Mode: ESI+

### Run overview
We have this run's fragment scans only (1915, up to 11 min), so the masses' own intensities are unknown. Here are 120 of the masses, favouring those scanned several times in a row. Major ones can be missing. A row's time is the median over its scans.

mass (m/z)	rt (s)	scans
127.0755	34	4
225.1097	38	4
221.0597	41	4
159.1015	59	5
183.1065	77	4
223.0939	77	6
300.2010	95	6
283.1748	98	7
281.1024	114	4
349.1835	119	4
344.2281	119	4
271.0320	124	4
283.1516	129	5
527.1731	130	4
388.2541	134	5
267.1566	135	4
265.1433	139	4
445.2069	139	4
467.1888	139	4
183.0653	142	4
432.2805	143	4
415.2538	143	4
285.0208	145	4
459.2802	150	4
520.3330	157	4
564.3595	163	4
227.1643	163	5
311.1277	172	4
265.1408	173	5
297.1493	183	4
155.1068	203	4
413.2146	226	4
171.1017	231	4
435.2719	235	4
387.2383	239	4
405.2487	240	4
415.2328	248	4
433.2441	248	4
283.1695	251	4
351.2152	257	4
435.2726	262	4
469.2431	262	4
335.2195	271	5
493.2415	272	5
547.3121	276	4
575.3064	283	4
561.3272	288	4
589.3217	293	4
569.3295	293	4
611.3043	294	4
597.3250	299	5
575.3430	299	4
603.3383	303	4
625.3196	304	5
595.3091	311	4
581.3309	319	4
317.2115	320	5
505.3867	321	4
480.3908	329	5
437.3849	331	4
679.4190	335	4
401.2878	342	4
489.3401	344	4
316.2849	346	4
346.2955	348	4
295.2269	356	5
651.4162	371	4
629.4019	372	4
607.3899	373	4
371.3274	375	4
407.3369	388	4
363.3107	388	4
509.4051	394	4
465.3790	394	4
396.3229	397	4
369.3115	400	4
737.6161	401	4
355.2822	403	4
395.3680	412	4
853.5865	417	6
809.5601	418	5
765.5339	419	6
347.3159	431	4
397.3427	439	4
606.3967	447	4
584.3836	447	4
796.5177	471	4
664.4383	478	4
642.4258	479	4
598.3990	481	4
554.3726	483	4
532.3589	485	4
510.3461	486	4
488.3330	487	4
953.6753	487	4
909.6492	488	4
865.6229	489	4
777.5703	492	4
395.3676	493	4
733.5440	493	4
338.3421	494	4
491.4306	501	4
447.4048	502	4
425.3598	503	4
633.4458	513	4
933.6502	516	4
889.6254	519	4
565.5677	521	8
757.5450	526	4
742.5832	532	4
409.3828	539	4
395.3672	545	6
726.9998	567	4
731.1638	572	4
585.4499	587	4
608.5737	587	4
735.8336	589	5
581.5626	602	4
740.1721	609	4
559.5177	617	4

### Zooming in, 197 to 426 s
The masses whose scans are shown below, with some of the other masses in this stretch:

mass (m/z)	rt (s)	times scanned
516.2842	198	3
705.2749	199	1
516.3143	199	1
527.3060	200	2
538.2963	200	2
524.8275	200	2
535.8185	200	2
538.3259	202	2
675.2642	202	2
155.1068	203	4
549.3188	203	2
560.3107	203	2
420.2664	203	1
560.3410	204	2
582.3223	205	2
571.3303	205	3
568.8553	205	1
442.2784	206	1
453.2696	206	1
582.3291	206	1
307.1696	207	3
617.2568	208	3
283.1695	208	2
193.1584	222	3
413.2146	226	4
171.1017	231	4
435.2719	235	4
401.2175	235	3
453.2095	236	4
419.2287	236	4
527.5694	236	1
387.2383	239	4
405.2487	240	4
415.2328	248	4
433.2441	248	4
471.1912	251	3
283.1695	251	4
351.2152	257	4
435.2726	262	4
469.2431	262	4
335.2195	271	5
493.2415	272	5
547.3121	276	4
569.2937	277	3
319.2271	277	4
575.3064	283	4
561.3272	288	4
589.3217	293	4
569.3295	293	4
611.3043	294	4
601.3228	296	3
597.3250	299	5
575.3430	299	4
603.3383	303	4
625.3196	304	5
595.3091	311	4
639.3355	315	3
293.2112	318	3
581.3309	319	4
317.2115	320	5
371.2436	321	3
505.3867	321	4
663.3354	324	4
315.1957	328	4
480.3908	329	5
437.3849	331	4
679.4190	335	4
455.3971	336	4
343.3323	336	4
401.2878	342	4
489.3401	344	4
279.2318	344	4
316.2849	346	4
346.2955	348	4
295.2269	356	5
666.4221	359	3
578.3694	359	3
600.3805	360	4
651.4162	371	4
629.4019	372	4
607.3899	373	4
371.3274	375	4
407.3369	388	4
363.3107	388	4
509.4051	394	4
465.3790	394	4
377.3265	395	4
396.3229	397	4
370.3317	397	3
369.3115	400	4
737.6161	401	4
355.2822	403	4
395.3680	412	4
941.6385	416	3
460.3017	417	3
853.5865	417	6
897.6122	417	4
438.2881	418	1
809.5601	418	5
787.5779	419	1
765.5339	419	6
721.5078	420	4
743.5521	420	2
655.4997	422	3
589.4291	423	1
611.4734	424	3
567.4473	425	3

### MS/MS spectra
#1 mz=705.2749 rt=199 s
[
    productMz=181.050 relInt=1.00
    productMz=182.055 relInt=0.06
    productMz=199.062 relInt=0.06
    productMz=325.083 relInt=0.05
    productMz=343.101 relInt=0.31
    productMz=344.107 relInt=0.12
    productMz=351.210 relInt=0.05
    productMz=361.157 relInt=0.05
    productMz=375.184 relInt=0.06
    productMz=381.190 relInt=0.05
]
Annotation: Ion formula probably C35H45O15+. A better scan would help confirm this.
Peaks: 181.050 C9H9O4+; 343.101 C15H19O9+; 351.210 C27H27+; 361.157 C27H21O+; 375.184 C14H31O11+; 381.190 C20H29O7+

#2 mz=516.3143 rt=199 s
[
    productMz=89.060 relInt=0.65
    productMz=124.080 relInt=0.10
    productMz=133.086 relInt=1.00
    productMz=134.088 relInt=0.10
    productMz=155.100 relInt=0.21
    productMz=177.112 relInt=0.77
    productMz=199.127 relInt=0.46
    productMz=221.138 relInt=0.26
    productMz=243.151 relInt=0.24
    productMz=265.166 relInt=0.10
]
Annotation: Ion formula probably C26H46NO9+. A better scan would help confirm this.
Peaks: 89.060 C4H9O2+; 133.086 C6H13O3+; 177.112 C8H17O4+; 221.138 C10H21O5+; 265.166 C15H23NO3+•

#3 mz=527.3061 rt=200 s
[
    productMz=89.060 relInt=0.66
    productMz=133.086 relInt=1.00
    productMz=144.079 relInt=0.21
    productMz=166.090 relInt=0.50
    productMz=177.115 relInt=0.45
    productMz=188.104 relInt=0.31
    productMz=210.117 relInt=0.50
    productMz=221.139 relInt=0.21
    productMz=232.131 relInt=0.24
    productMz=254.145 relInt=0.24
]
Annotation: Ion formula probably C24H47O12+. A better scan would help confirm this.

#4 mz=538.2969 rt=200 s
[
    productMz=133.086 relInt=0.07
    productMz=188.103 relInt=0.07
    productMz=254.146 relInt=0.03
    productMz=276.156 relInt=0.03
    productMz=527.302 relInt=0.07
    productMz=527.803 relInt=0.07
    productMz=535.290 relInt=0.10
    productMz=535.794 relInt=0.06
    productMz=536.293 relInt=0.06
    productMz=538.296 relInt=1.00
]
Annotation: Ion formula probably C26H45NNaO9+. Another ion of the same compound would help confirm this.

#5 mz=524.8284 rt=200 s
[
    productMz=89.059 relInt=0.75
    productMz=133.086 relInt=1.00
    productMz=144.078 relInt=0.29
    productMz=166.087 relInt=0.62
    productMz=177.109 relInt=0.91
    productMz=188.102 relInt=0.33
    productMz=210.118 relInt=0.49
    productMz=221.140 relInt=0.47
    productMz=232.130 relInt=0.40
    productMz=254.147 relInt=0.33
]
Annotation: Fragments with one fitting formula: 133.086 C6H13O3+, 89.059 C4H9O2+.

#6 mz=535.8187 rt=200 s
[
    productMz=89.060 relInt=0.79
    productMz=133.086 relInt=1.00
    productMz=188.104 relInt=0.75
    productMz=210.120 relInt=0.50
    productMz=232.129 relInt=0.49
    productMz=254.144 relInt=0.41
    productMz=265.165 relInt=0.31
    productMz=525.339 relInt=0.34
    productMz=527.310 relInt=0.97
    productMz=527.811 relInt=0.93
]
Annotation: Fragments with one fitting formula: 133.086 C6H13O3+.

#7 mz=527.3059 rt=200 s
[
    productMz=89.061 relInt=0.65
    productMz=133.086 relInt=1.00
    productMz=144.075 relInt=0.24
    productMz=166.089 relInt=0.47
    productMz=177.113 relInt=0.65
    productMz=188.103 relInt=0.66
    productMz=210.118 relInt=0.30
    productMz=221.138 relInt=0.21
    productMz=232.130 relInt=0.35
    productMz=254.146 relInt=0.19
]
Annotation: Ion formula probably C24H47O12+. A better scan would help confirm this.

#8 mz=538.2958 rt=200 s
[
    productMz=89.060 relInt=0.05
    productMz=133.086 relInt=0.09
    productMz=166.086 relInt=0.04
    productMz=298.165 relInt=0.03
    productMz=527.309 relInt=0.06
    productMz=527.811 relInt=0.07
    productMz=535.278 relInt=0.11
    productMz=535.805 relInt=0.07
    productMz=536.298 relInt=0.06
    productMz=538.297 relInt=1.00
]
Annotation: Ion formula probably C26H45NNaO9+. Another ion of the same compound would help confirm this.

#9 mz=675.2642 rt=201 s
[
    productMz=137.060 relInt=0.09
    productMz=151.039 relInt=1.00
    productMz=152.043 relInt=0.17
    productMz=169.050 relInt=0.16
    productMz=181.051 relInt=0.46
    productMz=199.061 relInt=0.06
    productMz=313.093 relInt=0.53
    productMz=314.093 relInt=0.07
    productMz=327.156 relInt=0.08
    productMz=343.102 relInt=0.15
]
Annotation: Tentatively COc1cc(CC(CO)C(CO)Cc2ccc(OC3OC(COC(=O)c4ccc(O)c(OC)c4)C(O)C(O)C3O)c(OC)c2)ccc1O or a related isomer (C34H42O14, [M+H]+). Likely class: Lignan glycosides.
Peaks: 137.060 C8H9O2+; 151.039 C8H7O3+; 169.050 C8H9O4+; 313.093 C14H17O8+; 343.102 C15H19O9+

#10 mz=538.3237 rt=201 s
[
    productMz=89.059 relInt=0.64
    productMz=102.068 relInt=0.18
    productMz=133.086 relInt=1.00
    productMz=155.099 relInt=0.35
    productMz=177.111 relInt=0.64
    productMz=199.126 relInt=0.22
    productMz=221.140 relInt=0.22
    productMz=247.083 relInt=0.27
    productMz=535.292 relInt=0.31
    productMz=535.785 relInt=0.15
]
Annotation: Fragments with one fitting formula: 133.086 C6H13O3+, 89.059 C4H9O2+.

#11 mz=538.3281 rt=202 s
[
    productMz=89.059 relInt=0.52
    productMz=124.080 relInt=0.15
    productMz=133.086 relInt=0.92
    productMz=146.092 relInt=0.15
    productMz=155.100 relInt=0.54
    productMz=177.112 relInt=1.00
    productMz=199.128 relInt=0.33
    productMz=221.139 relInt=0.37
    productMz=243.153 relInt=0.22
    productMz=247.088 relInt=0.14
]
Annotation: Fragments with one fitting formula: 146.092 C5H12N3O2+, 133.086 C6H13O3+.

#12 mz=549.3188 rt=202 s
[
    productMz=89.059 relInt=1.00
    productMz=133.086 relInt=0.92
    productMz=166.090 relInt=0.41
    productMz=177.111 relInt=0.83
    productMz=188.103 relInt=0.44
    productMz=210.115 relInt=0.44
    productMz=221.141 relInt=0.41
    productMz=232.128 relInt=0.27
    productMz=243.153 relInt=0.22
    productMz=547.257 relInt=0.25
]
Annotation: Fragments with one fitting formula: 133.086 C6H13O3+, 89.059 C4H9O2+.

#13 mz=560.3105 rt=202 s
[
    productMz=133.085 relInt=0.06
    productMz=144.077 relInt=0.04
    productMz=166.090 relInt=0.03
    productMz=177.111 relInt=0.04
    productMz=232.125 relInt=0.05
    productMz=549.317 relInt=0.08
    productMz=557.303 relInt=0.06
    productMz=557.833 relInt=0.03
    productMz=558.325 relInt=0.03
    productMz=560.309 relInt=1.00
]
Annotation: No confident match or formula.

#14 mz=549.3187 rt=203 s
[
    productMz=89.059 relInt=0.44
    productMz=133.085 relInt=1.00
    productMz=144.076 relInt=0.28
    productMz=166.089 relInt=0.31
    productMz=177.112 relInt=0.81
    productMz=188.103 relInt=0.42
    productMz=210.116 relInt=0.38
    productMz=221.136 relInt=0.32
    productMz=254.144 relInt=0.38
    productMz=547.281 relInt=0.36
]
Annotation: Fragments with one fitting formula: 144.076 C5H10N3O2+, 89.059 C4H9O2+.

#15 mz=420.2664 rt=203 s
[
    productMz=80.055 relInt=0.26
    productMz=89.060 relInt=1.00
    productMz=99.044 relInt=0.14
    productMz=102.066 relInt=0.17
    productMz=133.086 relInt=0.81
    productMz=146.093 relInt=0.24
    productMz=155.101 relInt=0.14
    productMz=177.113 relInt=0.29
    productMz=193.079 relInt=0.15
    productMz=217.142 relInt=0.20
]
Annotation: Fragments with one fitting formula: 133.086 C6H13O3+, 102.066 C3H8N3O+, 99.044 C5H7O2+, 89.060 C4H9O2+.

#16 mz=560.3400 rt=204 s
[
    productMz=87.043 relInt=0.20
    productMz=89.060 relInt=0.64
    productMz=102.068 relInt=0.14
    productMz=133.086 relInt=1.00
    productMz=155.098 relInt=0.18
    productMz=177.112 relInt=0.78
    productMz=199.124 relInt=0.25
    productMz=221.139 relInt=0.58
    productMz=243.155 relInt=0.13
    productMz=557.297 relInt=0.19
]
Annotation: Ion formula probably C28H50NO10+. A better scan would help confirm this.
Peaks: 87.043 C4H7O2+; 89.060 C4H9O2+; 133.086 C6H13O3+; 177.112 C8H17O4+

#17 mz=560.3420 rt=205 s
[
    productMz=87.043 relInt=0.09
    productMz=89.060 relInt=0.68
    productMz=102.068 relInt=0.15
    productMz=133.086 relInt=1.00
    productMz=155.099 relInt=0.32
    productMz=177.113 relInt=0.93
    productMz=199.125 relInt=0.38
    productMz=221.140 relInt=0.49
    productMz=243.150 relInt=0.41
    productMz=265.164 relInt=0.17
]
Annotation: Ion formula probably C28H50NO10+. A better scan would help confirm this.
Peaks: 89.060 C4H9O2+; 133.086 C6H13O3+; 221.140 C13H19NO2+•; 265.164 C12H25O6+

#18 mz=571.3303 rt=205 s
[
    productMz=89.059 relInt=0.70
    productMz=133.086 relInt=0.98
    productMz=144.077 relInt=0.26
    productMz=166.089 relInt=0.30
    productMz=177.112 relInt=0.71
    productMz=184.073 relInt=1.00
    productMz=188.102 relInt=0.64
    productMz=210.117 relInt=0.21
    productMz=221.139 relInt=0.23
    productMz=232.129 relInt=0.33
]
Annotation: Fragments with one fitting formula: 133.086 C6H13O3+, 89.059 C4H9O2+.

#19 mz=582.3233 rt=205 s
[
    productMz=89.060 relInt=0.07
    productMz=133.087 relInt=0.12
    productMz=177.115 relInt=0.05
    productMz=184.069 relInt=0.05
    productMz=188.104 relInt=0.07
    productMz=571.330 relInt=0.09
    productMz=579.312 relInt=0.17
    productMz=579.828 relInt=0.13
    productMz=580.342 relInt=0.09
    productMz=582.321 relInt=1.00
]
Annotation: Ion formula probably C28H49NNaO10+. Another ion of the same compound would help confirm this.

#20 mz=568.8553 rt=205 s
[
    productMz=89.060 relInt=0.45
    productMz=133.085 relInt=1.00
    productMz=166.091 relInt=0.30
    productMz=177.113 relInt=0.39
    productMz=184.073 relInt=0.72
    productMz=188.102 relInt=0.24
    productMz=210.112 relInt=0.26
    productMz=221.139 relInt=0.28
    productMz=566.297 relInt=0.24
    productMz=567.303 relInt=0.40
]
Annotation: Fragments with one fitting formula: 89.060 C4H9O2+.

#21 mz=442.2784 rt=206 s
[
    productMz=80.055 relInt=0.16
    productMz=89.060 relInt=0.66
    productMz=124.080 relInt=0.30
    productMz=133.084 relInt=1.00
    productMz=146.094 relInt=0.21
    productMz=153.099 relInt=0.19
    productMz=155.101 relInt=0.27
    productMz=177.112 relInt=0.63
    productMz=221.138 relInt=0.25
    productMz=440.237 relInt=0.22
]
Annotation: Ion formula probably C23H40NO7+. A better scan would help confirm this.

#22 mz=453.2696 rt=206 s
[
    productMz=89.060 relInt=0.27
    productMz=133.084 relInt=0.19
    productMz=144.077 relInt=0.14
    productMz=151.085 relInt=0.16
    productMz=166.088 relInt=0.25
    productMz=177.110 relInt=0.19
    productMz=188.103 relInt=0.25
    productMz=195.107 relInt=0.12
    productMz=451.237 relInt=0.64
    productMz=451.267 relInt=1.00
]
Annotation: Fragments with one fitting formula: 144.077 C5H10N3O2+, 89.060 C4H9O2+.

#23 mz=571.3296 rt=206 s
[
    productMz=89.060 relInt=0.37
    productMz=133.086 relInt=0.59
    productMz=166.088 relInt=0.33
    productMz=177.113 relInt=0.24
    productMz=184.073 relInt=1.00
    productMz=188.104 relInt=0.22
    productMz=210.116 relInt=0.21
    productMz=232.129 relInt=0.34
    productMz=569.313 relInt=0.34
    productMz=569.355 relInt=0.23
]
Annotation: Fragments with one fitting formula: 133.086 C6H13O3+, 89.060 C4H9O2+.

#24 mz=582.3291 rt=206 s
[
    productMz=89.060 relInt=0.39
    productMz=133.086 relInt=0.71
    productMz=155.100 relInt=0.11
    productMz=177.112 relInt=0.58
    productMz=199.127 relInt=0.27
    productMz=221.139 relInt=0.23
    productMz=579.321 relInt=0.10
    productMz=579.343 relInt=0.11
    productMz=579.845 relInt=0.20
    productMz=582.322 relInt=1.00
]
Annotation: Fragments with one fitting formula: 133.086 C6H13O3+, 89.060 C4H9O2+.

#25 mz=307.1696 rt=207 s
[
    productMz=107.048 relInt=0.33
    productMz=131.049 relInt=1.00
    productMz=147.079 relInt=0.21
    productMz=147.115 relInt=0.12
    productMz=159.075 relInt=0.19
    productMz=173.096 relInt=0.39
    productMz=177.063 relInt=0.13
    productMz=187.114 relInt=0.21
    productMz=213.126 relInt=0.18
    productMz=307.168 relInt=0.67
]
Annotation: Ion formula probably C21H23O2+.
Peaks: 107.048 C7H7O+; 131.049 C9H7O+; 147.079 C10H11O+; 173.096 C12H13O+; 307.168 precursor

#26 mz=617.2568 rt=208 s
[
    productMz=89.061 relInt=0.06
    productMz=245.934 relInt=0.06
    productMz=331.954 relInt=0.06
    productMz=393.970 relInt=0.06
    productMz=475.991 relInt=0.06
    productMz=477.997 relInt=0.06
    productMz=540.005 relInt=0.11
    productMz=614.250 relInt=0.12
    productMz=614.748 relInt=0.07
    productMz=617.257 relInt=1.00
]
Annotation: Ion formula probably C30H42NaO12+. A better scan would help confirm this.

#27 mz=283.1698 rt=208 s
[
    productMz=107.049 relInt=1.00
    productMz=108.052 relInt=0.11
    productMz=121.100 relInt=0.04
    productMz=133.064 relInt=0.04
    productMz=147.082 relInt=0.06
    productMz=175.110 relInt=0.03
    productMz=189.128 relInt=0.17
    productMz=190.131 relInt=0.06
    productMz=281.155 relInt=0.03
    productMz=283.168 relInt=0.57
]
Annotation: Likely formula C19H22O2 ([M+H]+, ion C19H23O2+). A better scan would help confirm this.
Peaks: 107.049 C7H7O+; 189.128 C13H17O+ loss of C6H6O; 283.168 precursor

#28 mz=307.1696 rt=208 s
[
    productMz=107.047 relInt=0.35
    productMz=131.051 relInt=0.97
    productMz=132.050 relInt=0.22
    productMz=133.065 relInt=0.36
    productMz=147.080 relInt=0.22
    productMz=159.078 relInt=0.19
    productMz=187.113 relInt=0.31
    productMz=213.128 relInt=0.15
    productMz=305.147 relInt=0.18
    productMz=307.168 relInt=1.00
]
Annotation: Composition C21H23O2+; not identified further. Possibly formed in the source. Some main peaks are unassigned, so the spectrum may be mixed.

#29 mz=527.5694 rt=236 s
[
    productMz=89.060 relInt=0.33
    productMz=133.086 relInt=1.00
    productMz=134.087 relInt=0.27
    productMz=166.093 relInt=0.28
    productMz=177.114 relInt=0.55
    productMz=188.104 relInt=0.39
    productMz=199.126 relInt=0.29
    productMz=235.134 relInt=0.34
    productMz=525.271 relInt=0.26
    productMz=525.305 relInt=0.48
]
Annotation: Fragments with one fitting formula: 133.086 C6H13O3+.

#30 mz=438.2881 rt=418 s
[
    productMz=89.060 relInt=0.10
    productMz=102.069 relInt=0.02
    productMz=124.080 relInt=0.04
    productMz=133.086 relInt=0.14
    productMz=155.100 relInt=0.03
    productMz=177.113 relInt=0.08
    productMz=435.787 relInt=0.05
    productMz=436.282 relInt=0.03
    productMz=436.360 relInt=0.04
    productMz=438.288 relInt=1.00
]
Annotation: Fragments with one fitting formula: 133.086 C6H13O3+.

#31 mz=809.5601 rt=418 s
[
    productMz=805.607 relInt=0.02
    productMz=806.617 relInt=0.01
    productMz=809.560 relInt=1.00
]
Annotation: Ion formula probably C40H82NaO14+. Another ion of the same compound would help confirm this.

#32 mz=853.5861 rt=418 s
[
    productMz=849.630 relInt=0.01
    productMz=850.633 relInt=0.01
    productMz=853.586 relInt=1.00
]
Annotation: Ion formula probably C42H86NaO15+. Another ion of the same compound would help confirm this.

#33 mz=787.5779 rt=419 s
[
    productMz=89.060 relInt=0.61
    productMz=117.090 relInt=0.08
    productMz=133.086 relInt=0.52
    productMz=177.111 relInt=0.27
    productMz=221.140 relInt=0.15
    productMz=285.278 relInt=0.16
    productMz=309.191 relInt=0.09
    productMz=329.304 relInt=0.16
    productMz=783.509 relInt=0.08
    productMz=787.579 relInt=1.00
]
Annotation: Likely formula C40H82O14 ([M+H]+, ion C40H83O14+). Likely class: Organooxygen compounds.
Peaks: 89.060 C4H9O2+; 117.090 C6H13O2+; 133.086 C6H13O3+; 285.278 C18H37O2+; 309.191 C14H29O7+; 329.304 C20H41O3+; 787.579 precursor
Candidates for C40H82O14 [M+H]+, with the chance of each: CCCCCCCCCCCCCCOCCOCCOCCOCCOCCOCCOCCOCCOCCOCCOCCOCCOCCO 35%; not listed 65%

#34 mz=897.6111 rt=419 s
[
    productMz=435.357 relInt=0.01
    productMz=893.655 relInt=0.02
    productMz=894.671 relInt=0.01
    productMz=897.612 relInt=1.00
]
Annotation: Ion formula probably C44H90NaO16+. Another ion of the same compound would help confirm this.

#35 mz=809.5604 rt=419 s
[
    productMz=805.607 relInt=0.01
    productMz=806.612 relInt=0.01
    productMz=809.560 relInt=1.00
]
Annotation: Elutes with scan 33, and the two masses fit one molecule, C40H82O14, as [M+H]+ there and [M+Na]+ here. The ion is then C40H82NaO14+.

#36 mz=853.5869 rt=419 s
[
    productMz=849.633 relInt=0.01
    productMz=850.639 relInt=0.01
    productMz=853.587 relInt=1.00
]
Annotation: Ion formula probably C42H86NaO15+. Another ion of the same compound would help confirm this.

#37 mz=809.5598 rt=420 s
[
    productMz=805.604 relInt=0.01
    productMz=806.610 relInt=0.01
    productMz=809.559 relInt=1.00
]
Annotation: Comes out with scan 33, and together they fit one molecule, C40H82O14, as [M+H]+ there and [M+Na]+ here. The ion is then C40H82NaO14+.

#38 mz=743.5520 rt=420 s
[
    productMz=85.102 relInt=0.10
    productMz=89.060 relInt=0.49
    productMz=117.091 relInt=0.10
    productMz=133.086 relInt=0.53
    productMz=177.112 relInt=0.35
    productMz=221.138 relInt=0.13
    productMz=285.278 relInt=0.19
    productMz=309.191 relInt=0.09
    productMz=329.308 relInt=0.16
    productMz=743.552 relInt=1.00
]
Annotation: Likely formula C38H78O13 ([M+H]+, ion C38H79O13+). Likely class: Organooxygen compounds.
Peaks: 85.102 C6H13+; 89.060 C4H9O2+; 117.091 C6H13O2+; 133.086 C6H13O3+; 177.112 C8H17O4+; 221.138 C10H21O5+; 285.278 C18H37O2+; 309.191 C14H29O7+; 743.552 precursor
Candidates for C38H78O13 [M+H]+, with the chance of each: CCCCCCCCCCCCCCOCCOCCOCCOCCOCCOCCOCCOCCOCCOCCOCCOCCO 46%; not listed 54%

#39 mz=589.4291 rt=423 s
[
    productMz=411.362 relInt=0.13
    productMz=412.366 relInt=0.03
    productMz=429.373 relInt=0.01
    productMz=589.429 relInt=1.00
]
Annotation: Ion formula probably C30H62NaO9+. Another ion of the same compound would help confirm this.

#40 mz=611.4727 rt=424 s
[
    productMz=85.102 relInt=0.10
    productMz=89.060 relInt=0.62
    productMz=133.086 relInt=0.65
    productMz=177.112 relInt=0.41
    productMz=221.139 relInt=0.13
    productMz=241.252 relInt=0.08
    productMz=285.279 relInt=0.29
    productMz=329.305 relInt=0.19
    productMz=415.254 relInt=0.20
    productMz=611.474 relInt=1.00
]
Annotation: [M+H]+ of C32H66O10; probably CCCCCCCCCCCCCCOCCOCCOCCOCCOCCOCCOCCOCCOCCO or a near isomer. Likely class: Organooxygen compounds.
Peaks: 85.102 C6H13+; 89.060 C4H9O2+; 133.086 C6H13O3+; 177.112 C8H17O4+; 241.252 C16H33O+; 285.279 C18H37O2+; 329.305 C20H41O3+; 415.254 C18H39O10+; 611.474 precursor

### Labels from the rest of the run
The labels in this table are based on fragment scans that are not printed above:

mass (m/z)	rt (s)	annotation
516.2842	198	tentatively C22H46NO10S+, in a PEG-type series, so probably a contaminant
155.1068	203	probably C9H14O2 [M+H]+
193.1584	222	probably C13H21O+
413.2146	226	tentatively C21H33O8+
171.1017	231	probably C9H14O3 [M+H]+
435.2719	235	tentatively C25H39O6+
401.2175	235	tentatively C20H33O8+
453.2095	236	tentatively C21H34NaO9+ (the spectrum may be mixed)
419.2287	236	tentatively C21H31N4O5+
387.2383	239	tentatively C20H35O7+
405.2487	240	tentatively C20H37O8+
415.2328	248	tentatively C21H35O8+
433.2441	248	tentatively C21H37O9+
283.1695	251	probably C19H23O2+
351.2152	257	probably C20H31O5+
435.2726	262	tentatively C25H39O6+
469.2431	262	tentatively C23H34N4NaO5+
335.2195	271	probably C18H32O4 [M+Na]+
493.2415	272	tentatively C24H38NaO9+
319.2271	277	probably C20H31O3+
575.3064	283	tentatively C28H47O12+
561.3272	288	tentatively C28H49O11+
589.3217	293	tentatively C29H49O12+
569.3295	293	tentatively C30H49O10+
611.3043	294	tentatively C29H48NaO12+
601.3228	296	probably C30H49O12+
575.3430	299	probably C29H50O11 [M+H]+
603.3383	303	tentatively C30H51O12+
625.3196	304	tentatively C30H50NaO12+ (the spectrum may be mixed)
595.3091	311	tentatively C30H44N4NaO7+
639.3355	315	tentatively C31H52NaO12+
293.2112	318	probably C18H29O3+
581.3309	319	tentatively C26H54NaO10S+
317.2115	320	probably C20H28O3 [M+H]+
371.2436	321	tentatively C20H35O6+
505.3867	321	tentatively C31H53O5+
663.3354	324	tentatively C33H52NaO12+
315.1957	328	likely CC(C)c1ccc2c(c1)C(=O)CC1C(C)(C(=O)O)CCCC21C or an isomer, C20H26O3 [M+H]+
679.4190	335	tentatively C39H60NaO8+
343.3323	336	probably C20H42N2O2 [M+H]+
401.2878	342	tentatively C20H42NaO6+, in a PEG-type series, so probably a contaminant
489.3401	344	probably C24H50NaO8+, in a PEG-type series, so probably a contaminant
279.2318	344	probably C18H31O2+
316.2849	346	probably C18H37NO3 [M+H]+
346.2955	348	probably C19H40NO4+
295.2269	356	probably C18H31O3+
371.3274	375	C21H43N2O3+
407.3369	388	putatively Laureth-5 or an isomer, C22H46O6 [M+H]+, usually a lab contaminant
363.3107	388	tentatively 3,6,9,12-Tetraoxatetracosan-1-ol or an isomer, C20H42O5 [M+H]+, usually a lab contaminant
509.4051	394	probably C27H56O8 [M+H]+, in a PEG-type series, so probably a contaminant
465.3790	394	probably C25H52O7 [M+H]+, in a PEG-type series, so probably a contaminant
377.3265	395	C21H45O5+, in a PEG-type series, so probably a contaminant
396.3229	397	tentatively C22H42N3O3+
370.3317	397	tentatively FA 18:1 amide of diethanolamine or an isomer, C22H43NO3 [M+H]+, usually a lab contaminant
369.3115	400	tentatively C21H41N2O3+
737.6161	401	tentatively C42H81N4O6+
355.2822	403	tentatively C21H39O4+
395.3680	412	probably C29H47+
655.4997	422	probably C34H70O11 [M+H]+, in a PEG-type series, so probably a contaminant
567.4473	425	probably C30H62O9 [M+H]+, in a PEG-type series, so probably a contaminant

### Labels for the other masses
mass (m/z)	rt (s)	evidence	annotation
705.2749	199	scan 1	tentatively C35H45O15+
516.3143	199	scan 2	tentatively C26H46NO9+, in a PEG-type series, so probably a contaminant
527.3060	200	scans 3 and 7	tentatively C24H47O12+, in a PEG-type series, so probably a contaminant
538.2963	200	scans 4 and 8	tentatively C26H45NNaO9+, in a PEG-type series, so probably a contaminant
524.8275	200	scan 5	unknown
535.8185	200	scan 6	unknown
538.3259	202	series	probably an ethoxylated polymer, one of a series 44.026 Da apart in neutral mass
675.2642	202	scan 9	tentatively COc1cc(CC(CO)C(CO)Cc2ccc(OC3OC(COC(=O)c4ccc(O)c(OC)c4)C(O)C(O)C3O)c(OC)c2)ccc1O or an isomer, C34H42O14 [M+H]+
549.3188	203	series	probably an ethoxylated polymer, one of a series 44.026 Da apart in neutral mass
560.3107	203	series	probably an ethoxylated polymer, one of a series 44.026 Da apart in neutral mass
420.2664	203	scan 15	unknown
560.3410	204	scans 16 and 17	tentatively C28H50NO10+, in a PEG-type series, so probably a contaminant
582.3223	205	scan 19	tentatively C28H49NNaO10+, in a PEG-type series, so probably a contaminant
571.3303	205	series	probably an ethoxylated polymer, one of a series 44.026 Da apart in neutral mass
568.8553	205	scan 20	unknown
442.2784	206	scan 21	tentatively C23H40NO7+
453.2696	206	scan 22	unknown
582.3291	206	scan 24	unknown
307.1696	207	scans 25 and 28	tentatively C21H23O2+
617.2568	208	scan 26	tentatively C30H42NaO12+
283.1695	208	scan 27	probably C19H22O2 [M+H]+
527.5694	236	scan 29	unknown
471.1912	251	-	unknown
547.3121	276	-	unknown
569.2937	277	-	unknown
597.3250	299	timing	probably [M+Na]+ of the molecule that gives 575.3430 (C29H50O11)
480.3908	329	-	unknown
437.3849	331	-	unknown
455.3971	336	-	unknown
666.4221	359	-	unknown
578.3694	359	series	probably an ethoxylated polymer, one of a series 44.026 Da apart in neutral mass
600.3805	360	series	probably an ethoxylated polymer, one of a series 44.026 Da apart in neutral mass
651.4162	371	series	probably an ethoxylated polymer, one of a series 44.026 Da apart in neutral mass
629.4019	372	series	probably an ethoxylated polymer, one of a series 44.026 Da apart in neutral mass
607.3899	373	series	probably an ethoxylated polymer, one of a series 44.026 Da apart in neutral mass
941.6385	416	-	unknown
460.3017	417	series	probably an ethoxylated polymer, one of a series 44.026 Da apart in neutral mass
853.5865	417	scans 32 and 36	tentatively C42H86NaO15+
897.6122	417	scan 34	tentatively C44H90NaO16+
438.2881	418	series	probably an ethoxylated polymer, one of a series 44.026 Da apart in neutral mass
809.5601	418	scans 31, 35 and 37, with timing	probably [M+Na]+ of the molecule that gives 787.5779 (C40H82O14), in a PEG-type series, so probably a contaminant
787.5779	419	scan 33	probably C40H82O14 [M+H]+, in a PEG-type series, so probably a contaminant
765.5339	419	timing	probably [M+Na]+ of the molecule that gives 743.5521 (C38H78O13), in a PEG-type series, so probably a contaminant
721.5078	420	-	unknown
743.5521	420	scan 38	probably C38H78O13 [M+H]+, in a PEG-type series, so probably a contaminant
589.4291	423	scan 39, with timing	probably [M+Na]+ of the molecule that gives 567.4473 (C30H62O9), in a PEG-type series, so probably a contaminant
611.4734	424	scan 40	likely CCCCCCCCCCCCCCOCCOCCOCCOCCOCCOCCOCCOCCOCCO or an isomer, C32H66O10 [M+H]+, usually a lab contaminant

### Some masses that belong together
- At 299 s, 2 masses probably come from one molecule, C29H50O11: 575.3430 [M+H]+ and 597.3250 [M+Na]+.
- At 419 s, 2 masses probably come from one molecule, C40H82O14, in a PEG-type series, so probably a contaminant: 787.5779 [M+H]+ and 809.5601 [M+Na]+.
- At 420 s, 2 masses probably come from one molecule, C38H78O13, in a PEG-type series, so probably a contaminant: 743.5521 [M+H]+ and 765.5339 [M+Na]+.
- At 425 s, 2 masses probably come from one molecule, C30H62O9, in a PEG-type series, so probably a contaminant: 567.4473 [M+H]+ and 589.4291 [M+Na]+.